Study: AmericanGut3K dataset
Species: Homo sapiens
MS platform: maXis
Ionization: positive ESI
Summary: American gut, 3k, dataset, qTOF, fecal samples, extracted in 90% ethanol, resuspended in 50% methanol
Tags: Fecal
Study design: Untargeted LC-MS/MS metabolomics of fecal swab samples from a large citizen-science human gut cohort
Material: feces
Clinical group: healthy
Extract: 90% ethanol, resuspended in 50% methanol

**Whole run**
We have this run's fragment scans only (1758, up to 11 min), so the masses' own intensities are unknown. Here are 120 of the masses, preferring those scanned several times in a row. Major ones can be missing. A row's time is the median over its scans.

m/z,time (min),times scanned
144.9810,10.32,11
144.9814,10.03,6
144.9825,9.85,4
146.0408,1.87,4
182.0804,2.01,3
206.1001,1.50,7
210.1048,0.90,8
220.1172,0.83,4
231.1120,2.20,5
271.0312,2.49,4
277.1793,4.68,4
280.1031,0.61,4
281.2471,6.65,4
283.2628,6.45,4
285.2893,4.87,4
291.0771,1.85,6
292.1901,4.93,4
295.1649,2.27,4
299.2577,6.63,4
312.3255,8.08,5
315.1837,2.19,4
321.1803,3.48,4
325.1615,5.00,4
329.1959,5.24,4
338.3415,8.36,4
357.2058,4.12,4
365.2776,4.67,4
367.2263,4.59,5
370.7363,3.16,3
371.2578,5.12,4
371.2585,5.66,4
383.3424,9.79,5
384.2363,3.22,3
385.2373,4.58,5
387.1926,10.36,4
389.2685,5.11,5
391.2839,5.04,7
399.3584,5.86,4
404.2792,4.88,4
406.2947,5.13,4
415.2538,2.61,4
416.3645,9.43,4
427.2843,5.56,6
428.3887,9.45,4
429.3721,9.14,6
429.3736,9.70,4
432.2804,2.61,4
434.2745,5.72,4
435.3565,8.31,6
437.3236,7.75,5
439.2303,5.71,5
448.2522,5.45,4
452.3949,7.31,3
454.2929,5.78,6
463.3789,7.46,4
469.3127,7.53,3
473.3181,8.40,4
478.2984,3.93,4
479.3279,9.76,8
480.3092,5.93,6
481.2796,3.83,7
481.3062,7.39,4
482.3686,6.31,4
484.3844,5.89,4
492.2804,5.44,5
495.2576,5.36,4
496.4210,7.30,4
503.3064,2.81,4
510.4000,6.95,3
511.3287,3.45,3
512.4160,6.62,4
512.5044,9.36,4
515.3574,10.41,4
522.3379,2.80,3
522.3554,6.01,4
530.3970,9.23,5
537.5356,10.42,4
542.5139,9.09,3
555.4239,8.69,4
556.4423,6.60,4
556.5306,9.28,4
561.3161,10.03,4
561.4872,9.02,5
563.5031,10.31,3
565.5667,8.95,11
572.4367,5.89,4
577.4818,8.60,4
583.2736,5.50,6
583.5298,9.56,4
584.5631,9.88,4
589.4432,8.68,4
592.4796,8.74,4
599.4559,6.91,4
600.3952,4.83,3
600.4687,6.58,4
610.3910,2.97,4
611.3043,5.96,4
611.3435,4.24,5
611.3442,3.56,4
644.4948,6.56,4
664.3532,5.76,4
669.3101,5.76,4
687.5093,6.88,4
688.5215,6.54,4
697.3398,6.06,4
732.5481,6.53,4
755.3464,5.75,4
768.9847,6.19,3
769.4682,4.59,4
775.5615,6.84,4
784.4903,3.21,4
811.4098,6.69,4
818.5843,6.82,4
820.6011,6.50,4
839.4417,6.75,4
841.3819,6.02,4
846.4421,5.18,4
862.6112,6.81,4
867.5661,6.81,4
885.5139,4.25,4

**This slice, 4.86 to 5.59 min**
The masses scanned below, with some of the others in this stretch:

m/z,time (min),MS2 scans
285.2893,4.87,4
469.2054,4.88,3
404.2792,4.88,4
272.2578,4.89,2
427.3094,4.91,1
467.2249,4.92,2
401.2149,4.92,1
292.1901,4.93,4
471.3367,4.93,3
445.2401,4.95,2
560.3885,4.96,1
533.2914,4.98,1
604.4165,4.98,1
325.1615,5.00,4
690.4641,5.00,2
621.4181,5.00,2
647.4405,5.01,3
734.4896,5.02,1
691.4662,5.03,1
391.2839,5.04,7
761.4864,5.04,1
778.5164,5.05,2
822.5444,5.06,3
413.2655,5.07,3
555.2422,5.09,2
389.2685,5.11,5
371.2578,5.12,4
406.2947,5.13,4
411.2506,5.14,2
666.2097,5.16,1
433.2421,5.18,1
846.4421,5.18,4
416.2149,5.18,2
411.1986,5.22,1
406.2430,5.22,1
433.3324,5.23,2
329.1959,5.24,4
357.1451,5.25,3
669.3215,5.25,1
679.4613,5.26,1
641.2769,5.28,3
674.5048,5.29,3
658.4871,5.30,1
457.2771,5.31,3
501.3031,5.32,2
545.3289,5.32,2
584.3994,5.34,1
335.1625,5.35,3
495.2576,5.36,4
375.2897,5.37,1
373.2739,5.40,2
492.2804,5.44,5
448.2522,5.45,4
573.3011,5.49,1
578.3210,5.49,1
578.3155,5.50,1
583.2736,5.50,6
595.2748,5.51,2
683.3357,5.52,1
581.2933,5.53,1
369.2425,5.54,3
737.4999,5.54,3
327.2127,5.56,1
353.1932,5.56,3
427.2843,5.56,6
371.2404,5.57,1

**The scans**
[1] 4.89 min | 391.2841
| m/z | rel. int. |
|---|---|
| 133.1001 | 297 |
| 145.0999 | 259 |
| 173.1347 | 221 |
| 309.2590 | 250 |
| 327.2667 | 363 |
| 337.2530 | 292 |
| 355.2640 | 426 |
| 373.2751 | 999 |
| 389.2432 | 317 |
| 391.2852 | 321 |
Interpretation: Tentatively 12-Ketolithocholic acid, CC(CCC(=O)O)C1CCC2C3CCC4CC(O)CCC4(C)C3CC(=O)C12C or a related isomer (C24H38O4, [M+H]+). Confidence 0.51. Class: Steroids and steroid derivatives.
Annotated peaks: 133.1001: C10H13+ | 145.0999: C11H13+ | 309.2590: C23H33+ | 327.2667: C23H35O+ (loss of CH2O2 + H2O) | 337.2530: C24H33O+ (loss of 3 H2O) | 355.2640: C24H35O2+ (loss of 2 H2O) | 373.2751: C24H37O3+ (loss of H2O) | 391.2852: precursor
Chance of each structure for C24H38O4 [M+H]+: 12-Ketolithocholic acid, CC(CCC(=O)O)C1CCC2C3CCC4CC(O)CCC4(C)C3CC(=O)C12C (0.11) | 3beta-Hydroxy-11-oxo-5beta-cholan-24-oic Acid, CC(CCC(=O)O)C1CCC2C3CCC4CC(O)CCC4(C)C3C(=O)CC12C (0.08) | CC(CCC(=O)O)C1CCC2C3CCC4CCCCC4(C)C3C(=O)C(O)C12C (0.04) | 3a,7k-chenodeoxy-cholic-acid, CC(CCC(=O)O)C1CCC2C3C(=O)CC4CC(O)CCC4(C)C3CCC12C (0.04) | not listed (0.73)

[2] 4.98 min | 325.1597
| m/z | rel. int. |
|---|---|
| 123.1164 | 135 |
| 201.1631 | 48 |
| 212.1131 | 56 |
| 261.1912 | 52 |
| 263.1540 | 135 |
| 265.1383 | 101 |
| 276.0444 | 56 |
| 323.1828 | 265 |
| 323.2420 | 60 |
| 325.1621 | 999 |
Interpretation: Tentative composition C15H26NaO6+. This scan alone may not settle the call.

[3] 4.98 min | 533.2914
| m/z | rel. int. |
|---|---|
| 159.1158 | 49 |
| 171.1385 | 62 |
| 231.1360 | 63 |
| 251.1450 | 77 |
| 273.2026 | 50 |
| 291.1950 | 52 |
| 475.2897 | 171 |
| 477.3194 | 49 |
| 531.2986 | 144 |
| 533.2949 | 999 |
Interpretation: Tentative composition C24H46NaO11+. This scan alone may not settle the call.

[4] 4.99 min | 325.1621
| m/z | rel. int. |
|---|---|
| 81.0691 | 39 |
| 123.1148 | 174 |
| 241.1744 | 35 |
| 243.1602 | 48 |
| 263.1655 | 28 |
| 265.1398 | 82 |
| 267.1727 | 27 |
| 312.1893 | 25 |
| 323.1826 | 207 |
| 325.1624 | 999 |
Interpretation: Tentative composition C15H26NaO6+.

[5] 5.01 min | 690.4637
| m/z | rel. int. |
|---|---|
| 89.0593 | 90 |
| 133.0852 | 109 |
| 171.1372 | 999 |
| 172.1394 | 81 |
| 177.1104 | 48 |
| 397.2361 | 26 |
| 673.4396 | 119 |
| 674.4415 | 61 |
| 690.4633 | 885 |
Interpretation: [M+NH4]+ of C32H64O14, probably CCCCCCCC(=O)OCCOCCOCCOCCOCCOCCOCCOCCOCCOCCOCCOCCO. Confidence 0.76. Class: Fatty Acyls.
Annotated peaks: 89.0593: C4H9O2+ from *CCOCCO | 133.0852: C6H13O3+ from *CCOCCOCCO | 171.1372: C10H19O2+ from *CCOC(=O)CCCCCCC | 673.4396: C32H65O14+ (loss of NH3) | 690.4633: precursor
Chance of each structure for C32H64O14 [M+NH4]+: CCCCCCCC(=O)OCCOCCOCCOCCOCCOCCOCCOCCOCCOCCOCCOCCO (0.76) | not listed (0.24)

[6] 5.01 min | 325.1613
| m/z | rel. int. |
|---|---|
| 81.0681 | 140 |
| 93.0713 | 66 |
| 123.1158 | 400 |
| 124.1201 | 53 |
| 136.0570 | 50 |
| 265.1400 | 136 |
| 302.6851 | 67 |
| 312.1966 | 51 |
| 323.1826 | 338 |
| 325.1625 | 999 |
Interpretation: Tentative composition C15H26NaO6+.

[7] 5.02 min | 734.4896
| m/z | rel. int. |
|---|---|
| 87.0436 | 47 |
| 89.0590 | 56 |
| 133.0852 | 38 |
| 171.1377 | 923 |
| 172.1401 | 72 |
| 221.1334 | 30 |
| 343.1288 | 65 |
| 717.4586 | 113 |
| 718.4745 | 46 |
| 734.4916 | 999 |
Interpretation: [M+NH4]+ of C34H68O15, probably CCCCCCCC(=O)OCCOCCOCCOCCOCCOCCOCCOCCOCCOCCOCCOCCOCCO. Confidence 0.71. Class: Fatty Acyls.
Annotated peaks: 87.0436: C4H7O2+ | 89.0590: C4H9O2+ from *CCOCCO | 133.0852: C6H13O3+ from *CCOCCOCCO | 171.1377: C10H19O2+ from *CCOC(=O)CCCCCCC | 717.4586: C34H69O15+ (loss of NH3) | 734.4916: precursor
Chance of each structure for C34H68O15 [M+NH4]+: CCCCCCCC(=O)OCCOCCOCCOCCOCCOCCOCCOCCOCCOCCOCCOCCOCCO (0.71) | CCCCC(CC)C(=O)OCCOCCOCCOCCOCCOCCOCCOCCOCCOCCOCCOCCOCCO (0.04) | not listed (0.25)

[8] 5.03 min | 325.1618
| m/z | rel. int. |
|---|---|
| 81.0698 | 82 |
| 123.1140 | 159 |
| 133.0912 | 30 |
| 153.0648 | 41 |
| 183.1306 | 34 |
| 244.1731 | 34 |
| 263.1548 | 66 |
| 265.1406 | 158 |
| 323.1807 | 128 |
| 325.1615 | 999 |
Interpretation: Tentative composition C15H26NaO6+.

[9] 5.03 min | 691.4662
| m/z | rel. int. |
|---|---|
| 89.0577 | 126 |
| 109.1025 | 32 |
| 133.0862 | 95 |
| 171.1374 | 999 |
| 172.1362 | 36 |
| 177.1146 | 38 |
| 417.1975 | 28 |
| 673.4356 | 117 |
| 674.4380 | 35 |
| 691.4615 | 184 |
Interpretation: [M+NH4]+ of C32H64O14, probably CCCCCCCC(=O)OCCOCCOCCOCCOCCOCCOCCOCCOCCOCCOCCOCCO. Confidence 0.71. Class: Fatty Acyls. The selected precursor is its M+1 isotope peak.

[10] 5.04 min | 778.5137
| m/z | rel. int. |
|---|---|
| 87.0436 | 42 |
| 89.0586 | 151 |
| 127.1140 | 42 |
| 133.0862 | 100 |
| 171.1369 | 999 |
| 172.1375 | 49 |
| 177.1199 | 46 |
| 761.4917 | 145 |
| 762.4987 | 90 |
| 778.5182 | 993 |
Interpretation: [M+NH4]+ of C36H72O16; best candidate, uncertain: CCCCCCCC(=O)OCCOCCOCCOCCOCCOCCOCCOCCOCCOCCOCCOCCOCCOCCO. Confidence 0.66. Class: Fatty Acyls.
Annotated peaks: 87.0436: C4H7O2+ | 89.0586: C4H9O2+ | 133.0862: C6H13O3+ | 171.1369: C10H19O2+ | 761.4917: C36H73O16+ (loss of NH3) | 778.5182: precursor
Chance of each structure for C36H72O16 [M+NH4]+: CCCCCCCC(=O)OCCOCCOCCOCCOCCOCCOCCOCCOCCOCCOCCOCCOCCOCCO (0.66) | CCCCC(CC)C(=O)OCCOCCOCCOCCOCCOCCOCCOCCOCCOCCOCCOCCOCCOCCO (0.04) | not listed (0.30)

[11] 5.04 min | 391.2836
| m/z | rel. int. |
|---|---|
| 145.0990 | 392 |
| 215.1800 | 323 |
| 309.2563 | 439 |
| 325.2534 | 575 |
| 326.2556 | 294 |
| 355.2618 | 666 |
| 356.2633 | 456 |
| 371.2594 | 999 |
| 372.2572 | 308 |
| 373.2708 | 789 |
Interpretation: Composition C24H39O4+; not identified further. This scan alone may not settle the call.

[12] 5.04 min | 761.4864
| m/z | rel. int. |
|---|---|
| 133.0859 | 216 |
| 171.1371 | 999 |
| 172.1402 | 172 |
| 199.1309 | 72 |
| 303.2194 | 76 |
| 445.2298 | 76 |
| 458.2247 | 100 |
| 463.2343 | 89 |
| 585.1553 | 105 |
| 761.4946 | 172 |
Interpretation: Appears at about the same time as scan 10, and together they fit one molecule, C36H72O16, as [M+NH4]+ there and [M+H]+ here. So this ion is probably C36H73O16+.
Annotated peaks: 133.0859: C6H13O3+ | 171.1371: C10H19O2+ | 445.2298: C18H37O12+ | 761.4946: precursor
Chance of each structure for C36H72O16 [M+H]+: CCCCC(CC)C(=O)OCCOCCOCCOCCOCCOCCOCCOCCOCCOCCOCCOCCOCCOCCO (0.14) | CCCCCCCC(=O)OCCOCCOCCOCCOCCOCCOCCOCCOCCOCCOCCOCCOCCOCCO (0.07) | not listed (0.79)

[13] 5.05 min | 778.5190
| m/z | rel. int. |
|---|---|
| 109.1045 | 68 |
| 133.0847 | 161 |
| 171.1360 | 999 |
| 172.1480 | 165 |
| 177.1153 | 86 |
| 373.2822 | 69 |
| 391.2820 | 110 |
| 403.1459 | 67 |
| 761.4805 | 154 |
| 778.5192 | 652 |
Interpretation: Tentative composition C36H76NO16+. Another ion of the same compound would help confirm this. Much of the strong signal is not assigned to this ion.

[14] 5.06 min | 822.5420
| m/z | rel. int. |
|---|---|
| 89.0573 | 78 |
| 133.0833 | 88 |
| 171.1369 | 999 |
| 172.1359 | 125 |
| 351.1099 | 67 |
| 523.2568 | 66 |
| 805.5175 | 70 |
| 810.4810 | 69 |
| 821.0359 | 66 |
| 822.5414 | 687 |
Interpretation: [M+NH4]+ of C38H76O17; best candidate, uncertain: CCCCCCCC(=O)OCCOCCOCCOCCOCCOCCOCCOCCOCCOCCOCCOCCOCCOCCOCCO. This scan alone may not settle the call. Confidence 0.60.
Annotated peaks: 171.1369: C10H19O2+ | 523.2568: C20H43O15+ | 805.5175: C38H77O17+ (loss of NH3) | 822.5414: precursor
Chance of each structure for C38H76O17 [M+NH4]+: CCCCCCCC(=O)OCCOCCOCCOCCOCCOCCOCCOCCOCCOCCOCCOCCOCCOCCOCCO (0.60) | CCCCC(CC)C(=O)OCCOCCOCCOCCOCCOCCOCCOCCOCCOCCOCCOCCOCCOCCOCCO (0.03) | not listed (0.37)

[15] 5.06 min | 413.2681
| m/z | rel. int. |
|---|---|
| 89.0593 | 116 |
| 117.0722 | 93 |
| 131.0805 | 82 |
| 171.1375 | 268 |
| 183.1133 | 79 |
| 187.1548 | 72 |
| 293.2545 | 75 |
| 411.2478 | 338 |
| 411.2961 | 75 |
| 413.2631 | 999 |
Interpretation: Elutes with scan 1, and the two masses fit one molecule, C24H38O4, as [M+H]+ there and [M+Na]+ here. That would make the ion C24H38NaO4+.

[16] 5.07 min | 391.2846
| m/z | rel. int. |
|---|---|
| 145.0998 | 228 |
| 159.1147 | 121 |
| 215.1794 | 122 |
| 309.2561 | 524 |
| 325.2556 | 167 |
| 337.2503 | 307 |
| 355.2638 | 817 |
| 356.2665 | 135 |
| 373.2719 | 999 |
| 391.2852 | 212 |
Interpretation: [M+H]+ of C24H38O4; best candidate, uncertain: 12-Ketolithocholic acid, CC(CCC(=O)O)C1CCC2C3CCC4CC(O)CCC4(C)C3CC(=O)C12C. Confidence 0.58. Class: Steroids and steroid derivatives.
Annotated peaks: 215.1794: C16H23+ (loss of C8H16O4) | 309.2561: C23H33+ | 337.2503: C24H33O+ (loss of 3 H2O) | 355.2638: C24H35O2+ (loss of 2 H2O) | 373.2719: C24H37O3+ (loss of H2O) | 391.2852: precursor
Chance of each structure for C24H38O4 [M+H]+: 12-Ketolithocholic acid, CC(CCC(=O)O)C1CCC2C3CCC4CC(O)CCC4(C)C3CC(=O)C12C (0.58) | CC(CCC(=O)O)C1CCC2C3CCC4CCCCC4(C)C3C(=O)C(O)C12C (0.07) | 3beta-Hydroxy-11-oxo-5beta-cholan-24-oic Acid, CC(CCC(=O)O)C1CCC2C3CCC4CC(O)CCC4(C)C3C(=O)CC12C (0.04) | 3a,7k-chenodeoxy-cholic-acid, CC(CCC(=O)O)C1CCC2C3C(=O)CC4CC(O)CCC4(C)C3CCC12C (0.04) | 7beta-Hydroxy-12-oxo-5beta-cholan-24-oic Acid, CC(CCC(=O)O)C1CCC2C3C(O)CC4CCCCC4(C)C3CC(=O)C12C (0.04) | not listed (0.23)

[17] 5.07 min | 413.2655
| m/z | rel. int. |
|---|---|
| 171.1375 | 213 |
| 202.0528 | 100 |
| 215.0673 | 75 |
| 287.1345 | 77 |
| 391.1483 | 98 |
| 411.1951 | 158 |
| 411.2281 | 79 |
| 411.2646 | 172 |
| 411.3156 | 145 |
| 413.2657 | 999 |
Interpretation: Elutes with scan 1, and together they fit one molecule, C24H38O4, as [M+H]+ there and [M+Na]+ here. Without that clue: Not annotated.

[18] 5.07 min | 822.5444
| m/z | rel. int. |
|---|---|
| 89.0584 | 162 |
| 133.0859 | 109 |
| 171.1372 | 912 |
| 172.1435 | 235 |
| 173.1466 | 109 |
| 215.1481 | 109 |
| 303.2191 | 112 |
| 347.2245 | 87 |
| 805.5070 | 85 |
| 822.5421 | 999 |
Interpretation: [M+NH4]+ of C38H76O17; best candidate, uncertain: CCCCCCCC(=O)OCCOCCOCCOCCOCCOCCOCCOCCOCCOCCOCCOCCOCCOCCOCCO. This scan alone may not settle the call. Confidence 0.64.
Annotated peaks: 133.0859: C6H13O3+ | 171.1372: C10H19O2+ | 303.2191: C19H29NO2+• | 822.5421: precursor
Chance of each structure for C38H76O17 [M+NH4]+: CCCCCCCC(=O)OCCOCCOCCOCCOCCOCCOCCOCCOCCOCCOCCOCCOCCOCCOCCO (0.64) | CCCCC(CC)C(=O)OCCOCCOCCOCCOCCOCCOCCOCCOCCOCCOCCOCCOCCOCCOCCO (0.03) | not listed (0.33)

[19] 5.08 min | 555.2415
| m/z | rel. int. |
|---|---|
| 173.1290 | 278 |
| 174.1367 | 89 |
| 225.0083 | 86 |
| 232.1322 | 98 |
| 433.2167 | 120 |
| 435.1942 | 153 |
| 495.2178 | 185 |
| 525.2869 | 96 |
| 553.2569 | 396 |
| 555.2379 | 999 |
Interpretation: Tentative composition C25H40NaO12+. This scan alone may not settle the call.

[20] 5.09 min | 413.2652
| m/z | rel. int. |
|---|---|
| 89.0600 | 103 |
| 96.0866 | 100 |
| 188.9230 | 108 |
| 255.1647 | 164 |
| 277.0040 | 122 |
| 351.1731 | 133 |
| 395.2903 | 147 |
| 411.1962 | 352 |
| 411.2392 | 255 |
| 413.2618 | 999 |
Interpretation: Elutes with scan 1, and the two masses fit one molecule, C24H38O4, as [M+H]+ there and [M+Na]+ here. From this scan alone: By mass alone: 89.0600 C4H9O2+. Commonly read as 89.0600 (polyethylene glycol unit), though other structures fit.

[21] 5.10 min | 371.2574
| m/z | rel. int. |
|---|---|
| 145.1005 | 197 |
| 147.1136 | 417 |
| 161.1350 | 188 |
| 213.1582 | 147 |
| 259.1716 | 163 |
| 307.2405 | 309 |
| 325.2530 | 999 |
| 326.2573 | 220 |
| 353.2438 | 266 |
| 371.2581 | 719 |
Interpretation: Composition C24H35O3+; not identified further. This scan alone may not settle the call.

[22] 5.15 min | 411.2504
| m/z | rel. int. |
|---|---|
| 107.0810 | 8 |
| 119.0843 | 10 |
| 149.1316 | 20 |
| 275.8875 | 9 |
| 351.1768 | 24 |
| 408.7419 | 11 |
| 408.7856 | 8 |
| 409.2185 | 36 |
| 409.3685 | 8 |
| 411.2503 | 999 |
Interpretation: Tentative composition C24H36NaO4+. This scan alone may not settle the call.

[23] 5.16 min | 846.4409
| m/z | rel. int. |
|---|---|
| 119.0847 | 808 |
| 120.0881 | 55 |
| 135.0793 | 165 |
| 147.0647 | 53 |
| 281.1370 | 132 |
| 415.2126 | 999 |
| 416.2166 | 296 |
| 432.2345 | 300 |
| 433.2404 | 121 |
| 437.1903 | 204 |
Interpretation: Tentative composition C48H64NO12+. Another ion of the same compound would help confirm this. Confidence 0.70.
Annotated peaks: 119.0847: C9H11+ | 135.0793: C9H11O+ | 147.0647: C6H11O4+ | 281.1370: C15H21O5+ | 415.2126: C24H31O6+ | 437.1903: C33H25O+

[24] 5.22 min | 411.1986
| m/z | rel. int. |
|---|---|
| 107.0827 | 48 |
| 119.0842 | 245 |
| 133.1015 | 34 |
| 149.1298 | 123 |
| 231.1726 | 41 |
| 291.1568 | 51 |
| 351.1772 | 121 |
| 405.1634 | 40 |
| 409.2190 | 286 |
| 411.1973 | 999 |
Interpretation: Tentative composition C19H32NaO8+. Confidence 0.60.
Annotated peaks: 119.0842: C9H11+ | 133.1015: C10H13+ | 351.1772: C17H28NaO6+ (loss of C2H4O2) | 411.1973: precursor

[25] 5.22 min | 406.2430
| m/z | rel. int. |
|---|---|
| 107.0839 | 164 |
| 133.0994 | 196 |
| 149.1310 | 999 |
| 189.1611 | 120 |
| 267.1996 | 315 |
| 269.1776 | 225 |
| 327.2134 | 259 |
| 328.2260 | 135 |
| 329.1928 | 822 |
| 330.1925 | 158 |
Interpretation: Tentative composition C19H36NO8+. This scan alone may not settle the call.

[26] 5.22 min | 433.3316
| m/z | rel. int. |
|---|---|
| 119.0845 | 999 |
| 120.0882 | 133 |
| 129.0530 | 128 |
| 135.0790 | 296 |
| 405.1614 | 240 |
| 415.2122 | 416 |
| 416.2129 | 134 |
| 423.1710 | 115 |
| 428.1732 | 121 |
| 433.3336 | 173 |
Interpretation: Composition C27H45O4+; not identified further. This scan alone may not settle the call.

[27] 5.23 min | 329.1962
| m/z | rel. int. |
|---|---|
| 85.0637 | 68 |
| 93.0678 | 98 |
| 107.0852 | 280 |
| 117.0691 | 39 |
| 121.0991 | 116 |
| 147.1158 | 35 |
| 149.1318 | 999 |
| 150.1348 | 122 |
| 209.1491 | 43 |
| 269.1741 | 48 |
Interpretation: Ion C17H29O6+, likely [M+H]+ of C17H28O6; structure open. This scan alone may not settle the call. Confidence 0.73.
Annotated peaks: 85.0637: C5H9O+ | 107.0852: C8H11+ | 149.1318: C11H17+ (loss of C6H12O6) | 269.1741: C15H25O4+ (loss of C2H4O2)

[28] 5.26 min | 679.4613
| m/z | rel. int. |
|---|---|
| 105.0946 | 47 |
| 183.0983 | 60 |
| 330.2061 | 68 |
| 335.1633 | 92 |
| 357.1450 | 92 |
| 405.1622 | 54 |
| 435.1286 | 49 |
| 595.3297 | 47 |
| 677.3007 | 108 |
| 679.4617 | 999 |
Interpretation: Tentative composition C33H68NaO12+. Another ion of the same compound would help confirm this.

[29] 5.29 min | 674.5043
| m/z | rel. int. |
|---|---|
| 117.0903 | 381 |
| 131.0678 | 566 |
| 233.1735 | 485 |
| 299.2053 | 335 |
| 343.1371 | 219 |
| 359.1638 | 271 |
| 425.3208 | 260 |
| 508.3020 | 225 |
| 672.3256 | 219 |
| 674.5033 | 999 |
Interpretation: Composition C33H72NO12+; not identified further. This scan alone may not settle the call.

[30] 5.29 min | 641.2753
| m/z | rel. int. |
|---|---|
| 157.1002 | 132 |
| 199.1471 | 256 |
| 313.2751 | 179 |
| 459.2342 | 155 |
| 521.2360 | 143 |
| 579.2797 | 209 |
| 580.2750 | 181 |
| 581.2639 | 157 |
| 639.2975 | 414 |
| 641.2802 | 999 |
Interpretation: By mass alone: 157.1002 C12H13+.

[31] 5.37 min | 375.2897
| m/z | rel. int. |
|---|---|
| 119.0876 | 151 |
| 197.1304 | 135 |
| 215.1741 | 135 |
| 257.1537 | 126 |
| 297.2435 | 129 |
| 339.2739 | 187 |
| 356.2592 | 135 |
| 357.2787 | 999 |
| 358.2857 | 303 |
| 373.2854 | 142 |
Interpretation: Composition C24H39O3+; not identified further.

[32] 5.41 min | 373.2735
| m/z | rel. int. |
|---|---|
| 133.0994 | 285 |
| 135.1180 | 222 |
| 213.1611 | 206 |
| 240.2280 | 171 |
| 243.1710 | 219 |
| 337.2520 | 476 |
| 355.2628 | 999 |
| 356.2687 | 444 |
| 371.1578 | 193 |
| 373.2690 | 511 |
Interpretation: Candidate ion formulas, none certain: C24H37O3+, score 0.94. Assuming C24H37O3+: fragments: 355.2628 C24H35O2+, 337.2520 C24H33O+. Mass differences fit H2O to 355.2628, 2 H2O to 337.2520.

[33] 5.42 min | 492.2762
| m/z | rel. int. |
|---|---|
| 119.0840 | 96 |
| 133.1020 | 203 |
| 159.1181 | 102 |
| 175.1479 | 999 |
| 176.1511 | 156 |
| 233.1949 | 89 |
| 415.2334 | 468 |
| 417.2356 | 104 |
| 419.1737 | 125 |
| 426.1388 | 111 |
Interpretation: Tentative composition C27H42NO5S+. This scan alone may not settle the call. Confidence 0.65.
Annotated peaks: 175.1479: C13H19+ | 415.2334: C24H33NO5+•

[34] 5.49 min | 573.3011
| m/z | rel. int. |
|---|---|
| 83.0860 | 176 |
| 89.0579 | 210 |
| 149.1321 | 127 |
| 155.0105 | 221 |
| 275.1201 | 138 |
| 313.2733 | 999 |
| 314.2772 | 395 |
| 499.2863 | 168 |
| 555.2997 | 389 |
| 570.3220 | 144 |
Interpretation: A weak lead: LPI 16:0, C25H49O12P, [M+H]+. Confidence 0.58.
Annotated peaks: 83.0860: C6H11+ | 149.1321: C11H17+ | 155.0105: C3H8O5P+ | 313.2733: C19H37O3+

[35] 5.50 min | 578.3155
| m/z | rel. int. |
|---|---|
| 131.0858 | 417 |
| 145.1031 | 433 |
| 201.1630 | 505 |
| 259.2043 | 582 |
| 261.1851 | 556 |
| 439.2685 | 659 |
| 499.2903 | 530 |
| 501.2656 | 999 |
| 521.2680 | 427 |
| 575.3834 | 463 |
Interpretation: Tentative composition C27H48NO12+. This scan alone may not settle the call. Confidence 0.87.
Annotated peaks: 131.0858: C10H11+ | 201.1630: C15H21+ | 259.2043: C18H27O+ | 261.1851: C17H25O2+ | 439.2685: C24H39O7+ (loss of C3H9NO5) | 499.2903: C26H43O9+ (loss of CH5NO3) | 501.2656: C25H41O10+ (loss of C2H7NO2)

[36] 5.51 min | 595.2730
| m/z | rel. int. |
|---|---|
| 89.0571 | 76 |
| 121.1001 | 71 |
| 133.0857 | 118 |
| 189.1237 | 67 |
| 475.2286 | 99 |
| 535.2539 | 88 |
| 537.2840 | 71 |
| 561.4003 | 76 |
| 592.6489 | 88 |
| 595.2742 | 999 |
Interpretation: Tentative composition C28H44NaO12+. This scan alone may not settle the call.

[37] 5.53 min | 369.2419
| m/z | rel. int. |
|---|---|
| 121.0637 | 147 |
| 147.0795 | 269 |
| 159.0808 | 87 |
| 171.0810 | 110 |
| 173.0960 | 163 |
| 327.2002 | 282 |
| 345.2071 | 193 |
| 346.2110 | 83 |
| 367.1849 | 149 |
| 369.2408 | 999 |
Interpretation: Tentative composition C24H33O3+.

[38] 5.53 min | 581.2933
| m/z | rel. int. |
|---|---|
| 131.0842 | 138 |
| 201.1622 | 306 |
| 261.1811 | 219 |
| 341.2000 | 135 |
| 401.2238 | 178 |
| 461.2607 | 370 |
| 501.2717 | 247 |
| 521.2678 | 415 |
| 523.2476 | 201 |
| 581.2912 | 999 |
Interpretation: Tentative composition C28H46NaO11+. This scan alone may not settle the call.

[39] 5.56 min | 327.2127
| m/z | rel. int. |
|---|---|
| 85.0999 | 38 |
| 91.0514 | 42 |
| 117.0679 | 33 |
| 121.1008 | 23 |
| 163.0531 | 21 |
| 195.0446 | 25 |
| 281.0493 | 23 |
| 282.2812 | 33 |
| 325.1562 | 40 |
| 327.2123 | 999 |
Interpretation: Composition C16H32NaO5+; not identified further. Another ion of the same compound would help confirm this.

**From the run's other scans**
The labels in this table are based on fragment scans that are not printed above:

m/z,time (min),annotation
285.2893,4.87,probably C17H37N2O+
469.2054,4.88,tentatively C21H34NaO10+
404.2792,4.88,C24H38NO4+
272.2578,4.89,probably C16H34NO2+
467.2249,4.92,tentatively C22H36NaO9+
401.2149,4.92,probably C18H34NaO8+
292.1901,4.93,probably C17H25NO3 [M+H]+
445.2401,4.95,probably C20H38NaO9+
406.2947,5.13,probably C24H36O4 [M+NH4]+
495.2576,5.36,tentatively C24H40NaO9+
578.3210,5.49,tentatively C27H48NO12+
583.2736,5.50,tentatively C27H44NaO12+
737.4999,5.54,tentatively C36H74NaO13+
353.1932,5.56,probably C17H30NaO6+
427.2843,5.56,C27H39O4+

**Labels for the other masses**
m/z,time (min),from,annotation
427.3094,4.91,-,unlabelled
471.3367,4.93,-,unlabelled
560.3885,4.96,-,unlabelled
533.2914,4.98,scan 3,tentatively C24H46NaO11+
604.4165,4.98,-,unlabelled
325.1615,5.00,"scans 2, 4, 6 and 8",tentatively C15H26NaO6+
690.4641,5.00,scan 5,"likely CCCCCCCC(=O)OCCOCCOCCOCCOCCOCCOCCOCCOCCOCCOCCOCCO, C32H64O14 [M+NH4]+, usually a lab contaminant"
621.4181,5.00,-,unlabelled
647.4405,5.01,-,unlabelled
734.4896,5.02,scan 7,"likely CCCCCCCC(=O)OCCOCCOCCOCCOCCOCCOCCOCCOCCOCCOCCOCCOCCO, C34H68O15 [M+NH4]+, usually a lab contaminant"
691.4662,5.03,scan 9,perhaps an isotope peak of C32H68NO14+
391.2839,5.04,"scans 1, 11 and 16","tentatively 12-Ketolithocholic acid or an isomer, C24H38O4 [M+H]+"
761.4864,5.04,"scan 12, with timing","probably [M+H]+ of the molecule that gives 778.5164 (C36H72O16), usually a lab contaminant"
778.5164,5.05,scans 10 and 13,"tentatively CCCCCCCC(=O)OCCOCCOCCOCCOCCOCCOCCOCCOCCOCCOCCOCCOCCOCCO, C36H72O16 [M+NH4]+, usually a lab contaminant"
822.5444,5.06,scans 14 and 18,"tentatively CCCCCCCC(=O)OCCOCCOCCOCCOCCOCCOCCOCCOCCOCCOCCOCCOCCOCCOCCO, C38H76O17 [M+NH4]+, usually a lab contaminant"
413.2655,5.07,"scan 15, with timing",probably [M+Na]+ of the molecule that gives 391.2839 (tentatively 12-Ketolithocholic acid or an isomer)
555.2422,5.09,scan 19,tentatively C25H40NaO12+
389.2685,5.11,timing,probably [M+H]+ of the molecule that gives 406.2947 (C24H36O4)
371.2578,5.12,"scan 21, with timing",probably [M+H-H2O]+ of the molecule that gives 406.2947 (C24H36O4)
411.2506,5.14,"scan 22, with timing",probably [M+Na]+ of the molecule that gives 406.2947 (C24H36O4)
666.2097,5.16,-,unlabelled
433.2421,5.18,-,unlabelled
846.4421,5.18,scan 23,tentatively C48H64NO12+
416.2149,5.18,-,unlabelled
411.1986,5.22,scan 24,tentatively C19H32NaO8+
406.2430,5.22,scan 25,tentatively C19H36NO8+
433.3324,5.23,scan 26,probably C27H45O4+
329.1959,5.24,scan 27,probably C17H28O6 [M+H]+
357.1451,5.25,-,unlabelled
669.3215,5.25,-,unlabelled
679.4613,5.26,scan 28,tentatively C33H68NaO12+
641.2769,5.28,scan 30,unlabelled
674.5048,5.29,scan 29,probably C33H72NO12+
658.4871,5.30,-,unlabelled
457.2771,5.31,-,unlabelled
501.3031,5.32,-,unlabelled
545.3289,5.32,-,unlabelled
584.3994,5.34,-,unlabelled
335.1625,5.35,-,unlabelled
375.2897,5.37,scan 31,probably C24H39O3+
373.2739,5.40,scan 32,unlabelled
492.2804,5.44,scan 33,tentatively C27H42NO5S+
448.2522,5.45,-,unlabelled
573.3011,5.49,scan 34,"tentatively LPI 16:0, C25H49O12P [M+H]+"
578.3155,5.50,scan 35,tentatively C27H48NO12+
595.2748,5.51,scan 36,tentatively C28H44NaO12+
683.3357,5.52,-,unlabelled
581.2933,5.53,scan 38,tentatively C28H46NaO11+
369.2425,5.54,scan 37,tentatively C24H33O3+
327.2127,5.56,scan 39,probably C16H32NaO5+
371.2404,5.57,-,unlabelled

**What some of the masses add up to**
- At 5.04 min, 2 masses probably come from one molecule, tentatively 12-Ketolithocholic acid or an isomer (C24H38O4): 391.2839 [M+H]+ and 413.2655 [M+Na]+.
- At 5.05 min, 2 masses probably come from one molecule, tentatively CCCCCCCC(=O)OCCOCCOCCOCCOCCOCCOCCOCCOCCOCCOCCOCCOCCOCCO (C36H72O16), usually a lab contaminant: 778.5164 [M+NH4]+ and 761.4864 [M+H]+.
- At 5.13 min, 4 masses probably come from one molecule, C24H36O4: 406.2947 [M+NH4]+, 389.2685 [M+H]+, 411.2506 [M+Na]+ and 371.2578 [M+H-H2O]+.